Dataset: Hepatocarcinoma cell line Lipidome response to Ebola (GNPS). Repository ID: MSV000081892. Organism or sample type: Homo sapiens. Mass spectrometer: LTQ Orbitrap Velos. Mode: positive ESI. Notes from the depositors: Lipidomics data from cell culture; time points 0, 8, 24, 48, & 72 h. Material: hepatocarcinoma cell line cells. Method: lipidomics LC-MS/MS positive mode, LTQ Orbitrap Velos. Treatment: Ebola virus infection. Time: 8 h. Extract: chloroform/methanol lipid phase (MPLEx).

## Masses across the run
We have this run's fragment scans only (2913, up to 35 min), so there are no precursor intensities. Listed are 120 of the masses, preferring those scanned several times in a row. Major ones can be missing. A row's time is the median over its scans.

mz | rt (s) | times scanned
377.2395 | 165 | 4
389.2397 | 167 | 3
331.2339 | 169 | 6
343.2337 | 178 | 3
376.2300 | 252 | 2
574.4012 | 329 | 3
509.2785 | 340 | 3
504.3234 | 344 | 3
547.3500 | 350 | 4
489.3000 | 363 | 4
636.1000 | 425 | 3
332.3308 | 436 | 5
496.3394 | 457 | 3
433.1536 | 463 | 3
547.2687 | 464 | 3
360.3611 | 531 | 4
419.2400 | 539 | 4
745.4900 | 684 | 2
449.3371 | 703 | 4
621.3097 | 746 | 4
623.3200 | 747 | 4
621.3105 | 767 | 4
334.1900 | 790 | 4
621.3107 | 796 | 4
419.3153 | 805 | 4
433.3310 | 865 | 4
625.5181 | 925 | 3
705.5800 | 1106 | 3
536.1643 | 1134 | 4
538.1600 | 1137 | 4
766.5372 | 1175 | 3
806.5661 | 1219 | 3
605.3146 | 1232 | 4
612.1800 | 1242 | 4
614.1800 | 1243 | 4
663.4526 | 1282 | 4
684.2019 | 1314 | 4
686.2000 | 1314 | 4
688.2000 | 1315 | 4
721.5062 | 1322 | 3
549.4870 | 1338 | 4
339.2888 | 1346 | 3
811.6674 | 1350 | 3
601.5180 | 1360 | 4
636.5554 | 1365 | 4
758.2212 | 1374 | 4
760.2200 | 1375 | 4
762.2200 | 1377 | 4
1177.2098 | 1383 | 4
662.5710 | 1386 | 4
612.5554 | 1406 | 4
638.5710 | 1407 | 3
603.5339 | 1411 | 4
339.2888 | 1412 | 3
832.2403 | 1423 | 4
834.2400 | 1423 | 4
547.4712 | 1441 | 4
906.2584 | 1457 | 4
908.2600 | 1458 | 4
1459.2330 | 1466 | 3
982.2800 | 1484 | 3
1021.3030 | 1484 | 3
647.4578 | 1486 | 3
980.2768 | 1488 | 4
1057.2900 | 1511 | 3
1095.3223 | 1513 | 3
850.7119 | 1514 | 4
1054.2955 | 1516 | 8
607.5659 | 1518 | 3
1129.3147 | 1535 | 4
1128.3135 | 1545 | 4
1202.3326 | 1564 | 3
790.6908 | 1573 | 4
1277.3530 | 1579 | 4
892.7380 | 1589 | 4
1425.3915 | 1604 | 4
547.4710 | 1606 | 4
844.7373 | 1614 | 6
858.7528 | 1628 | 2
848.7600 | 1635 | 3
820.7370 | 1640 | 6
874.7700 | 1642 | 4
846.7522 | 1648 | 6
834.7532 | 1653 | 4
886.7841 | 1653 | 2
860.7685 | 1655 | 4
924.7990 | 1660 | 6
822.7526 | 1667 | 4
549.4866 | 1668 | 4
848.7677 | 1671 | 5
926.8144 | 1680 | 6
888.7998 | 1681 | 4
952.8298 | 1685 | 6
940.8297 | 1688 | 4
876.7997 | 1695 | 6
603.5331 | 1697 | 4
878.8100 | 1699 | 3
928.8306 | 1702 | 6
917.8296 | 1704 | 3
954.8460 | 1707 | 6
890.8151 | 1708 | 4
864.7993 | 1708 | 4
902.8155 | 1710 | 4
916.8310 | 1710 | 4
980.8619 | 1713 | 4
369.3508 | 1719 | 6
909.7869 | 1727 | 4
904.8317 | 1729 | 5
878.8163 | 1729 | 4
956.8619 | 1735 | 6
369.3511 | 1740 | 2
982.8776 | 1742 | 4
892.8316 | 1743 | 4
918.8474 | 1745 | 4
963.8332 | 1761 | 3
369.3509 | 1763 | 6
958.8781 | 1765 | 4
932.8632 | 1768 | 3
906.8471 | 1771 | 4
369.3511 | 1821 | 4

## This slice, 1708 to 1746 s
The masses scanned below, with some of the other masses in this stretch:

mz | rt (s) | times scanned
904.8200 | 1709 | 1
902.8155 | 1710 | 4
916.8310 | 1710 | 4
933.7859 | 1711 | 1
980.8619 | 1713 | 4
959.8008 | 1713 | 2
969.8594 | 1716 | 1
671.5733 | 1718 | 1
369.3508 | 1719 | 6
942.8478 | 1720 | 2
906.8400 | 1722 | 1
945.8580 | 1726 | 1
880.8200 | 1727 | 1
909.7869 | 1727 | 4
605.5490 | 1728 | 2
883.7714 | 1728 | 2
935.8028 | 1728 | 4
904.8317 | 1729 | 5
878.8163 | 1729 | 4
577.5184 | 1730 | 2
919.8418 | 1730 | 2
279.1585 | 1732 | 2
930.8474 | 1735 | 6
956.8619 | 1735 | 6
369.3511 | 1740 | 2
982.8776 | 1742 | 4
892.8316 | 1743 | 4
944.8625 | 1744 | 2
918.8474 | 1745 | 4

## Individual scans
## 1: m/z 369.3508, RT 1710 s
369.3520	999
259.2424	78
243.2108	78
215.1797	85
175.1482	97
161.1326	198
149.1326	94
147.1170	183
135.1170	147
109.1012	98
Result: The ion is C27H45+. Class: Steroids and steroid derivatives.
Peak assignments: m/z 369.3520 C27H45+ precursor | m/z 259.2424 C19H31+ (loss of C8H14) | m/z 243.2108 C18H27+ (loss of C9H18) | m/z 215.1797 C16H23+ (loss of C11H22) | m/z 175.1482 C13H19+ (loss of C14H26) | m/z 161.1326 C12H17+ | m/z 149.1326 C11H17+ | m/z 147.1170 C11H15+ | m/z 135.1170 C10H15+ | m/z 109.1012 C8H13+

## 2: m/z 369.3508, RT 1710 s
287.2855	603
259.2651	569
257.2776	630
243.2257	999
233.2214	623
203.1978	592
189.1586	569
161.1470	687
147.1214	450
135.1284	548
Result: The ion is C27H45+. A better scan would help confirm this. Much of the strong signal is not assigned to this ion.

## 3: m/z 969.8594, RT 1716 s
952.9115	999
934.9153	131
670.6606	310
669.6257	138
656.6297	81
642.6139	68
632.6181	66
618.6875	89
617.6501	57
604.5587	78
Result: Ion formula probably C61H113N2O6+. Another ion of the same compound would help confirm this. Much of the strong signal is not assigned to this ion.

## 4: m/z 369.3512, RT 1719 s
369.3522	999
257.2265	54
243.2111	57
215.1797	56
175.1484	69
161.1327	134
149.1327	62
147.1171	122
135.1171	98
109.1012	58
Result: The ion is C27H45+. Class: Steroids and steroid derivatives.
Peak assignments: m/z 369.3522 C27H45+ precursor | m/z 257.2265 C19H29+ (loss of C8H16) | m/z 243.2111 C18H27+ (loss of C9H18) | m/z 215.1797 C16H23+ (loss of C11H22) | m/z 175.1484 C13H19+ (loss of C14H26) | m/z 161.1327 C12H17+ | m/z 149.1327 C11H17+ | m/z 147.1171 C11H15+ | m/z 135.1171 C10H15+ | m/z 109.1012 C8H13+

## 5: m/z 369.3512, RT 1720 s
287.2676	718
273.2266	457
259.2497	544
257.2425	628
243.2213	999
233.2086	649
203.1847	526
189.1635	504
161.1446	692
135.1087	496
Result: Ion formula probably C27H45+. A better scan would help confirm this. Much of the strong signal is not assigned to this ion.

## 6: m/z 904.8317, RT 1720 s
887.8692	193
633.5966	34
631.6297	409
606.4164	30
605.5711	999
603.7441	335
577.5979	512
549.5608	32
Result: Ion formula probably C57H110NO6+.

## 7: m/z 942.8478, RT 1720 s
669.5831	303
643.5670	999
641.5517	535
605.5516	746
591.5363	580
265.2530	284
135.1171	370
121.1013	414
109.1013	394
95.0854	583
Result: Level 3: TG 57:4 | C60H108O6 | [M+NH4]+.
Peak assignments: m/z 669.5831 C44H77O4+ | m/z 643.5670 C42H75O4+ | m/z 641.5517 C42H73O4+ | m/z 605.5516 C39H73O4+ | m/z 591.5363 C38H71O4+ | m/z 265.2530 C18H33O+ | m/z 135.1171 C10H15+ | m/z 121.1013 C9H13+ | m/z 109.1013 C8H13+ | m/z 95.0854 C7H11+

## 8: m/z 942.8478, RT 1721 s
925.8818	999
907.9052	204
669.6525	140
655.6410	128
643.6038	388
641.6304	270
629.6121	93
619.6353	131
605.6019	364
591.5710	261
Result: Ion formula probably C60H112NO6+. Class: Glycerolipids.
Peak assignments: m/z 669.6525 C46H85O2+ | m/z 655.6410 C45H83O2+ | m/z 643.6038 C43H79O3+ | m/z 605.6019 C44H77+ | m/z 591.5710 C39H75O3+

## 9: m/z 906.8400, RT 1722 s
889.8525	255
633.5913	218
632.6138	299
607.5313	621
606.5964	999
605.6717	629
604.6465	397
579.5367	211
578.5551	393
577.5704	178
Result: Ion formula probably C57H110NO6+. What was isolated is the M+2 isotope of that ion.

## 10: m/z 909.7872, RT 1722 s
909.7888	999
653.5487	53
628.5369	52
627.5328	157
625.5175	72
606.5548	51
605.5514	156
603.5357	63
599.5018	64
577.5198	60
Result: C57H106NaO6+; most likely C57H106O6 as [M+Na]+. No structure assigned. Class: Glycerolipids.
Peak assignments: m/z 909.7888 C57H106NaO6+ precursor | m/z 653.5487 C41H74NaO4+ | m/z 625.5175 C39H70NaO4+ | m/z 605.5514 C39H73O4+ | m/z 603.5357 C39H71O4+ | m/z 577.5198 C37H69O4+

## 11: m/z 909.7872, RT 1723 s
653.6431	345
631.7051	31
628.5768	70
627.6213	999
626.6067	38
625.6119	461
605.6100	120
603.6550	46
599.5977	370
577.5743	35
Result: The ion is C57H106NaO6+. Class: Glycerolipids. A better scan would help confirm this.
Peak assignments: m/z 653.6431 C42H85O4+ | m/z 625.6119 C40H81O4+ | m/z 599.5977 C38H79O4+

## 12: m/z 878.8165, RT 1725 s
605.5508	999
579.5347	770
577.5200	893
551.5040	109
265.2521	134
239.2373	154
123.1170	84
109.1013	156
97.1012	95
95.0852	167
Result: Level 3: TG 52:1 | C55H104O6 | [M+NH4]+. Only the total of carbons and double bonds is known.
Peak assignments: m/z 605.5508 C39H73O4+ | m/z 579.5347 C37H71O4+ | m/z 577.5200 C37H69O4+ | m/z 551.5040 C35H67O4+ | m/z 265.2521 C18H33O+ | m/z 239.2373 C16H31O+ | m/z 123.1170 C9H15+ | m/z 109.1013 C8H13+ | m/z 97.1012 C7H13+ | m/z 95.0852 C7H11+

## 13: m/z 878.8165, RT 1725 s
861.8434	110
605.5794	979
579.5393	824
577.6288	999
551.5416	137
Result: Ion formula probably C55H108NO6+. A better scan would help confirm this.

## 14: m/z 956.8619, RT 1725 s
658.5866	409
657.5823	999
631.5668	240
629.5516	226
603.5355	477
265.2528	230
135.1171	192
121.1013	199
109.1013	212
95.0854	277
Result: Lipid: TG 58:4 (C61H110O6, [M+NH4]+). Sum composition; the individual chains are not resolved.
Peak assignments: m/z 657.5823 C43H77O4+ | m/z 631.5668 C41H75O4+ | m/z 629.5516 C41H73O4+ | m/z 603.5355 C39H71O4+ | m/z 265.2528 C18H33O+ | m/z 135.1171 C10H15+ | m/z 121.1013 C9H13+ | m/z 109.1013 C8H13+ | m/z 95.0854 C7H11+

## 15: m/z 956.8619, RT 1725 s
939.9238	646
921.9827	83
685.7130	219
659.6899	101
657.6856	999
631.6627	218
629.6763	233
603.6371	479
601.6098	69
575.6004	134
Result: Ion formula probably C61H114NO6+.

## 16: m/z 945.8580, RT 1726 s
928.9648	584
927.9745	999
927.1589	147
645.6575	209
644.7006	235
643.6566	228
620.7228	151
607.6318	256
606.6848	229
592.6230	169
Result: Ion formula probably C59H113N2O6+. Another ion of the same compound would help confirm this.

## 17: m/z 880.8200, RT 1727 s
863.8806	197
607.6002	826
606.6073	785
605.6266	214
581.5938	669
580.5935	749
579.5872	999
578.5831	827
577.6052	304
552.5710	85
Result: Ion formula probably C55H108NO6+. What was isolated is the M+2 isotope of that ion.

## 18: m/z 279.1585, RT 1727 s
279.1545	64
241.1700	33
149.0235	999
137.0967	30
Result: C16H23O4+; most likely C16H22O4 as [M+H]+. No structure assigned. Class: Benzene and substituted derivatives.
Structure candidates for C16H22O4 [M+H]+, most likely first: Dibutyl phthalate, CCCCOC(=O)c1ccccc1C(=O)OCCCC: 0.27 | Octyl hydrogen phthalate, CCCCCCCCOC(=O)c1ccccc1C(=O)O: 0.05 | Diisobutyl phthalate, CC(C)COC(=O)c1ccccc1C(=O)OCC(C)C: 0.05 | not listed: 0.63
Peak assignments: m/z 149.0235 C8H5O3+ (loss of C8H18O)

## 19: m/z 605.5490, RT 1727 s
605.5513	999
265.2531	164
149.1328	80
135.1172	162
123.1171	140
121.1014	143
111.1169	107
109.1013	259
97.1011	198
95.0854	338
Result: The ion is C39H73O4+. Class: Glycerolipids.
Peak assignments: m/z 605.5513 C39H73O4+ precursor | m/z 265.2531 C18H33O+ | m/z 149.1328 C11H17+ | m/z 135.1172 C10H15+ | m/z 123.1171 C9H15+ | m/z 121.1014 C9H13+ | m/z 111.1169 C8H15+ | m/z 109.1013 C8H13+ | m/z 97.1011 C7H13+ | m/z 95.0854 C7H11+

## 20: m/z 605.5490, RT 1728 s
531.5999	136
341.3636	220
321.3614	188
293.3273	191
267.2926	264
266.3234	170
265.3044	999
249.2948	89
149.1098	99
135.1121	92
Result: Ion formula probably C39H73O4+.

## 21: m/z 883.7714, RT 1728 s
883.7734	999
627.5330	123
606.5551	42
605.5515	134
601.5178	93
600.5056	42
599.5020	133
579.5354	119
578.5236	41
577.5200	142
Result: Comes out with scan 12, and the two masses fit one molecule, C55H104O6, as [M+NH4]+ there and [M+Na]+ here. The ion is then C55H104NaO6+.
Peak assignments: m/z 883.7734 C55H104NaO6+ precursor | m/z 627.5330 C39H72NaO4+ | m/z 605.5515 C39H73O4+ | m/z 599.5020 C37H68NaO4+ | m/z 579.5354 C37H71O4+ | m/z 577.5200 C37H69O4+

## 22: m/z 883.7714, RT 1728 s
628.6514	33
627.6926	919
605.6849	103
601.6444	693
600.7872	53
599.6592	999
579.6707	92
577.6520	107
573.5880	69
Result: Comes out with scan 12, and together they fit one molecule, C55H104O6, as [M+NH4]+ there and [M+Na]+ here. So this ion is probably C55H104NaO6+.

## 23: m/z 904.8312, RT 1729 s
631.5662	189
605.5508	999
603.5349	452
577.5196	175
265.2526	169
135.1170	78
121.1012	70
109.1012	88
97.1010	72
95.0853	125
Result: Comes out with scan 10, and the two masses fit one molecule, C57H106O6, as [M+Na]+ there and [M+NH4]+ here. Level 3: TG 54:2 | C57H106O6 | [M+NH4]+.
Peak assignments: m/z 631.5662 C41H75O4+ | m/z 605.5508 C39H73O4+ | m/z 603.5349 C39H71O4+ | m/z 577.5196 C37H69O4+ | m/z 265.2526 C18H33O+ | m/z 135.1170 C10H15+ | m/z 121.1012 C9H13+ | m/z 109.1012 C8H13+ | m/z 97.1010 C7H13+ | m/z 95.0853 C7H11+

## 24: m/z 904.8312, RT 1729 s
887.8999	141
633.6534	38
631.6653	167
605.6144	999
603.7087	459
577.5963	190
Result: Comes out with scan 10, and the two masses fit one molecule, C57H106O6, as [M+Na]+ there and [M+NH4]+ here. The ion is then C57H110NO6+.

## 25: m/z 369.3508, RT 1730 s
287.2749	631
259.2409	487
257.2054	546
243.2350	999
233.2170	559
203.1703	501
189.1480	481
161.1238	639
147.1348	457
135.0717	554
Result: The ion is C27H45+. A better scan would help confirm this. Much of the strong signal is not assigned to this ion.

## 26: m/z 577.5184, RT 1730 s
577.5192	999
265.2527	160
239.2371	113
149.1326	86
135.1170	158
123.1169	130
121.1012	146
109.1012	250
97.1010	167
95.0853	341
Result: The ion is C37H69O4+. Class: Glycerolipids.
Peak assignments: m/z 577.5192 C37H69O4+ precursor | m/z 265.2527 C18H33O+ | m/z 239.2371 C16H31O+ | m/z 149.1326 C11H17+ | m/z 135.1170 C10H15+ | m/z 123.1169 C9H15+ | m/z 121.1012 C9H13+ | m/z 109.1012 C8H13+ | m/z 97.1010 C7H13+ | m/z 95.0853 C7H11+

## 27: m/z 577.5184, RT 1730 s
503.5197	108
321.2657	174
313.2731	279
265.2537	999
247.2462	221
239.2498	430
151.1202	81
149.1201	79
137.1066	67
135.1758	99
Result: The ion is C37H69O4+.
Peak assignments: m/z 503.5197 C35H67O+ (loss of C2H2O3) | m/z 313.2731 C19H37O3+ | m/z 265.2537 C18H33O+

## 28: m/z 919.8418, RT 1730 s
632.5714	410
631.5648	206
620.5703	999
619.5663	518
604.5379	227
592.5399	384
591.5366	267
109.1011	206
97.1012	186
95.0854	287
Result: Ion formula probably C57H111N2O6+. Another ion of the same compound would help confirm this.
Peak assignments: m/z 619.5663 C40H75O4+ | m/z 591.5366 C38H71O4+ | m/z 109.1011 C8H13+ | m/z 97.1012 C7H13+ | m/z 95.0854 C7H11+

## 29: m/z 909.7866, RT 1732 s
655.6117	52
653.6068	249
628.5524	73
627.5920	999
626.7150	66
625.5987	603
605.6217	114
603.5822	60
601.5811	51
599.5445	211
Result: Comes out with scan 23, and the two masses fit one molecule, C57H106O6, as [M+NH4]+ there and [M+Na]+ here. So this ion is probably C57H106NaO6+.
Peak assignments: m/z 653.6068 C41H81O5+ | m/z 627.5920 C39H79O5+ | m/z 605.6217 C41H81O2+

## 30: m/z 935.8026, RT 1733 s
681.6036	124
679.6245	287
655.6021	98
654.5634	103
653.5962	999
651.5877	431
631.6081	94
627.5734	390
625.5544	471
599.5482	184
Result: The ion is C59H108NaO6+. Class: Glycerolipids. A better scan would help confirm this.
Peak assignments: m/z 651.5877 C39H80NaO5+ | m/z 627.5734 C42H75O3+

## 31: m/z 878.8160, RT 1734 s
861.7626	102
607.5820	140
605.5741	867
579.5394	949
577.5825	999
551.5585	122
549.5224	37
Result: Ion formula probably C55H108NO6+. A better scan would help confirm this.

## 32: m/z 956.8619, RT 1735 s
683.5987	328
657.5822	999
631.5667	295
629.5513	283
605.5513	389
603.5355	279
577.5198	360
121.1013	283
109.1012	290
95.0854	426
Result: Level 3: TG 58:4 | C61H110O6 | [M+NH4]+. Sum composition; the individual chains are not resolved.
Peak assignments: m/z 683.5987 C45H79O4+ | m/z 657.5822 C43H77O4+ | m/z 631.5667 C41H75O4+ | m/z 629.5513 C41H73O4+ | m/z 605.5513 C39H73O4+ | m/z 603.5355 C39H71O4+ | m/z 577.5198 C37H69O4+ | m/z 121.1013 C9H13+ | m/z 109.1012 C8H13+ | m/z 95.0854 C7H11+

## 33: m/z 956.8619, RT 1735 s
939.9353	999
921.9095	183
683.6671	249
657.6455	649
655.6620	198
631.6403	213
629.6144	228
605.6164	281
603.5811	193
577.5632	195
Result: The ion is C61H114NO6+. A better scan would help confirm this.

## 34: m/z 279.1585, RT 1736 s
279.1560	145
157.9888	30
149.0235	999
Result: C16H23O4+; most likely C16H22O4 as [M+H]+. No structure assigned. Class: Benzene and substituted derivatives. A better scan would help confirm this.
Structure candidates for C16H22O4 [M+H]+, most likely first: Dibutyl phthalate, CCCCOC(=O)c1ccccc1C(=O)OCCCC: 0.42 | Diisobutyl phthalate, CC(C)COC(=O)c1ccccc1C(=O)OCC(C)C: 0.06 | Octyl hydrogen phthalate, CCCCCCCCOC(=O)c1ccccc1C(=O)O: 0.05 | not listed: 0.47
Peak assignments: m/z 279.1560 C16H23O4+ precursor | m/z 149.0235 C8H5O3+ (loss of C8H18O)

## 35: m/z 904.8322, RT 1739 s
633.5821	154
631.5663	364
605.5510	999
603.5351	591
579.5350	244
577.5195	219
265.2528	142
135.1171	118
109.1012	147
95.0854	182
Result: This mass peaks at the same time as that of scan 10, and the two masses fit one molecule, C57H106O6, as [M+Na]+ there and [M+NH4]+ here. Lipid: TG 54:2 (C57H106O6, [M+NH4]+).
Peak assignments: m/z 633.5821 C41H77O4+ | m/z 631.5663 C41H75O4+ | m/z 605.5510 C39H73O4+ | m/z 603.5351 C39H71O4+ | m/z 579.5350 C37H71O4+ | m/z 577.5195 C37H69O4+ | m/z 265.2528 C18H33O+ | m/z 135.1171 C10H15+ | m/z 109.1012 C8H13+ | m/z 95.0854 C7H11+

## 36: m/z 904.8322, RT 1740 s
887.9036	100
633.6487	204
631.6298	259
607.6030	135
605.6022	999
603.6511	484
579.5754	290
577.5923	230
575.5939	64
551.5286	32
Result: This mass peaks at the same time as that of scan 10, and the two masses fit one molecule, C57H106O6, as [M+Na]+ there and [M+NH4]+ here. That would make the ion C57H110NO6+.

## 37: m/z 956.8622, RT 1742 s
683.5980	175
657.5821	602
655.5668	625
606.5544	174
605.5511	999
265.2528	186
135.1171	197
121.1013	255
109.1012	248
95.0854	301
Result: Level 3: TG 58:4 | C61H110O6 | [M+NH4]+. Sum composition; the individual chains are not resolved.
Peak assignments: m/z 683.5980 C45H79O4+ | m/z 657.5821 C43H77O4+ | m/z 655.5668 C43H75O4+ | m/z 605.5511 C39H73O4+ | m/z 265.2528 C18H33O+ | m/z 135.1171 C10H15+ | m/z 121.1013 C9H13+ | m/z 109.1012 C8H13+ | m/z 95.0854 C7H11+

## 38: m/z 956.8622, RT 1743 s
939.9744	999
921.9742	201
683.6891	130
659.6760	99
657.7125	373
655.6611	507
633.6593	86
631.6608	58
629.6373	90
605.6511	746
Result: Ion formula probably C61H114NO6+.

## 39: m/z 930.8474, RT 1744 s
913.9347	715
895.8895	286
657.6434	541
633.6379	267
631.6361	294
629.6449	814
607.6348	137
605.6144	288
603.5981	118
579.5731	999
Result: The ion is C59H112NO6+. Class: Glycerolipids.
Peak assignments: m/z 657.6434 C44H83NO2+• | m/z 579.5731 C38H75O3+

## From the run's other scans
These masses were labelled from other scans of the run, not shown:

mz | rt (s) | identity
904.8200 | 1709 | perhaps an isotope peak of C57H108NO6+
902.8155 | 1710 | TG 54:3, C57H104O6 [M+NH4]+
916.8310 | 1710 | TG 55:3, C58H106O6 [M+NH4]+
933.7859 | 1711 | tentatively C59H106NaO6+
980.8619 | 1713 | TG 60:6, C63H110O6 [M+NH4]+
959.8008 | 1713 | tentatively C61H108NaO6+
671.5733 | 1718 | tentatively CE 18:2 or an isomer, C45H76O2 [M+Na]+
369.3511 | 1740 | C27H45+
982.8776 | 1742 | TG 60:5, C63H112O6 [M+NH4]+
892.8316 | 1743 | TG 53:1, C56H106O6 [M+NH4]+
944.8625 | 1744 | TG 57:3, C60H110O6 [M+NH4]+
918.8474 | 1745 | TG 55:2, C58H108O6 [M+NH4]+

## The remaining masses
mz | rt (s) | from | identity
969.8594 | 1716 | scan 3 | tentatively C61H113N2O6+ (the spectrum may be mixed)
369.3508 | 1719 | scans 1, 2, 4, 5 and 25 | C27H45+
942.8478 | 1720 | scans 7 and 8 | TG 57:4, C60H108O6 [M+NH4]+
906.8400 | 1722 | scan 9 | perhaps an isotope peak of C57H110NO6+
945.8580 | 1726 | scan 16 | tentatively C59H113N2O6+
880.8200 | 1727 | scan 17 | perhaps an isotope peak of C55H108NO6+
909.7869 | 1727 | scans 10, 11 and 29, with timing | probably [M+Na]+ of the molecule that gives 904.8317 (TG 54:2)
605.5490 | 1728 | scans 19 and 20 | C39H73O4+
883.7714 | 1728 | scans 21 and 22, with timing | probably [M+Na]+ of the molecule that gives 878.8163 (TG 52:1)
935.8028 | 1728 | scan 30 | probably C59H108NaO6+
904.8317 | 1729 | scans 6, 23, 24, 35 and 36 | TG 54:2, C57H106O6 [M+NH4]+
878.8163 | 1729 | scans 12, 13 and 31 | TG 52:1, C55H104O6 [M+NH4]+
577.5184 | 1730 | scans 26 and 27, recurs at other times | C37H69O4+ (perhaps background, or a peak's tail)
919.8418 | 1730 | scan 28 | tentatively C57H111N2O6+
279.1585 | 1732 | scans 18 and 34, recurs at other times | probably C16H22O4 [M+H]+ (perhaps background, or a peak's tail)
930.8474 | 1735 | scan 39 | C59H112NO6+
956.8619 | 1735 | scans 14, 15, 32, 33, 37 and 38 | TG 58:4, C61H110O6 [M+NH4]+

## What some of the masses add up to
- At 1729 s, 2 masses probably come from one molecule, TG 54:2 (C57H106O6): 904.8317 [M+NH4]+ and 909.7869 [M+Na]+.
- At 1729 s, 2 masses probably come from one molecule, TG 52:1 (C55H104O6): 878.8163 [M+NH4]+ and 883.7714 [M+Na]+.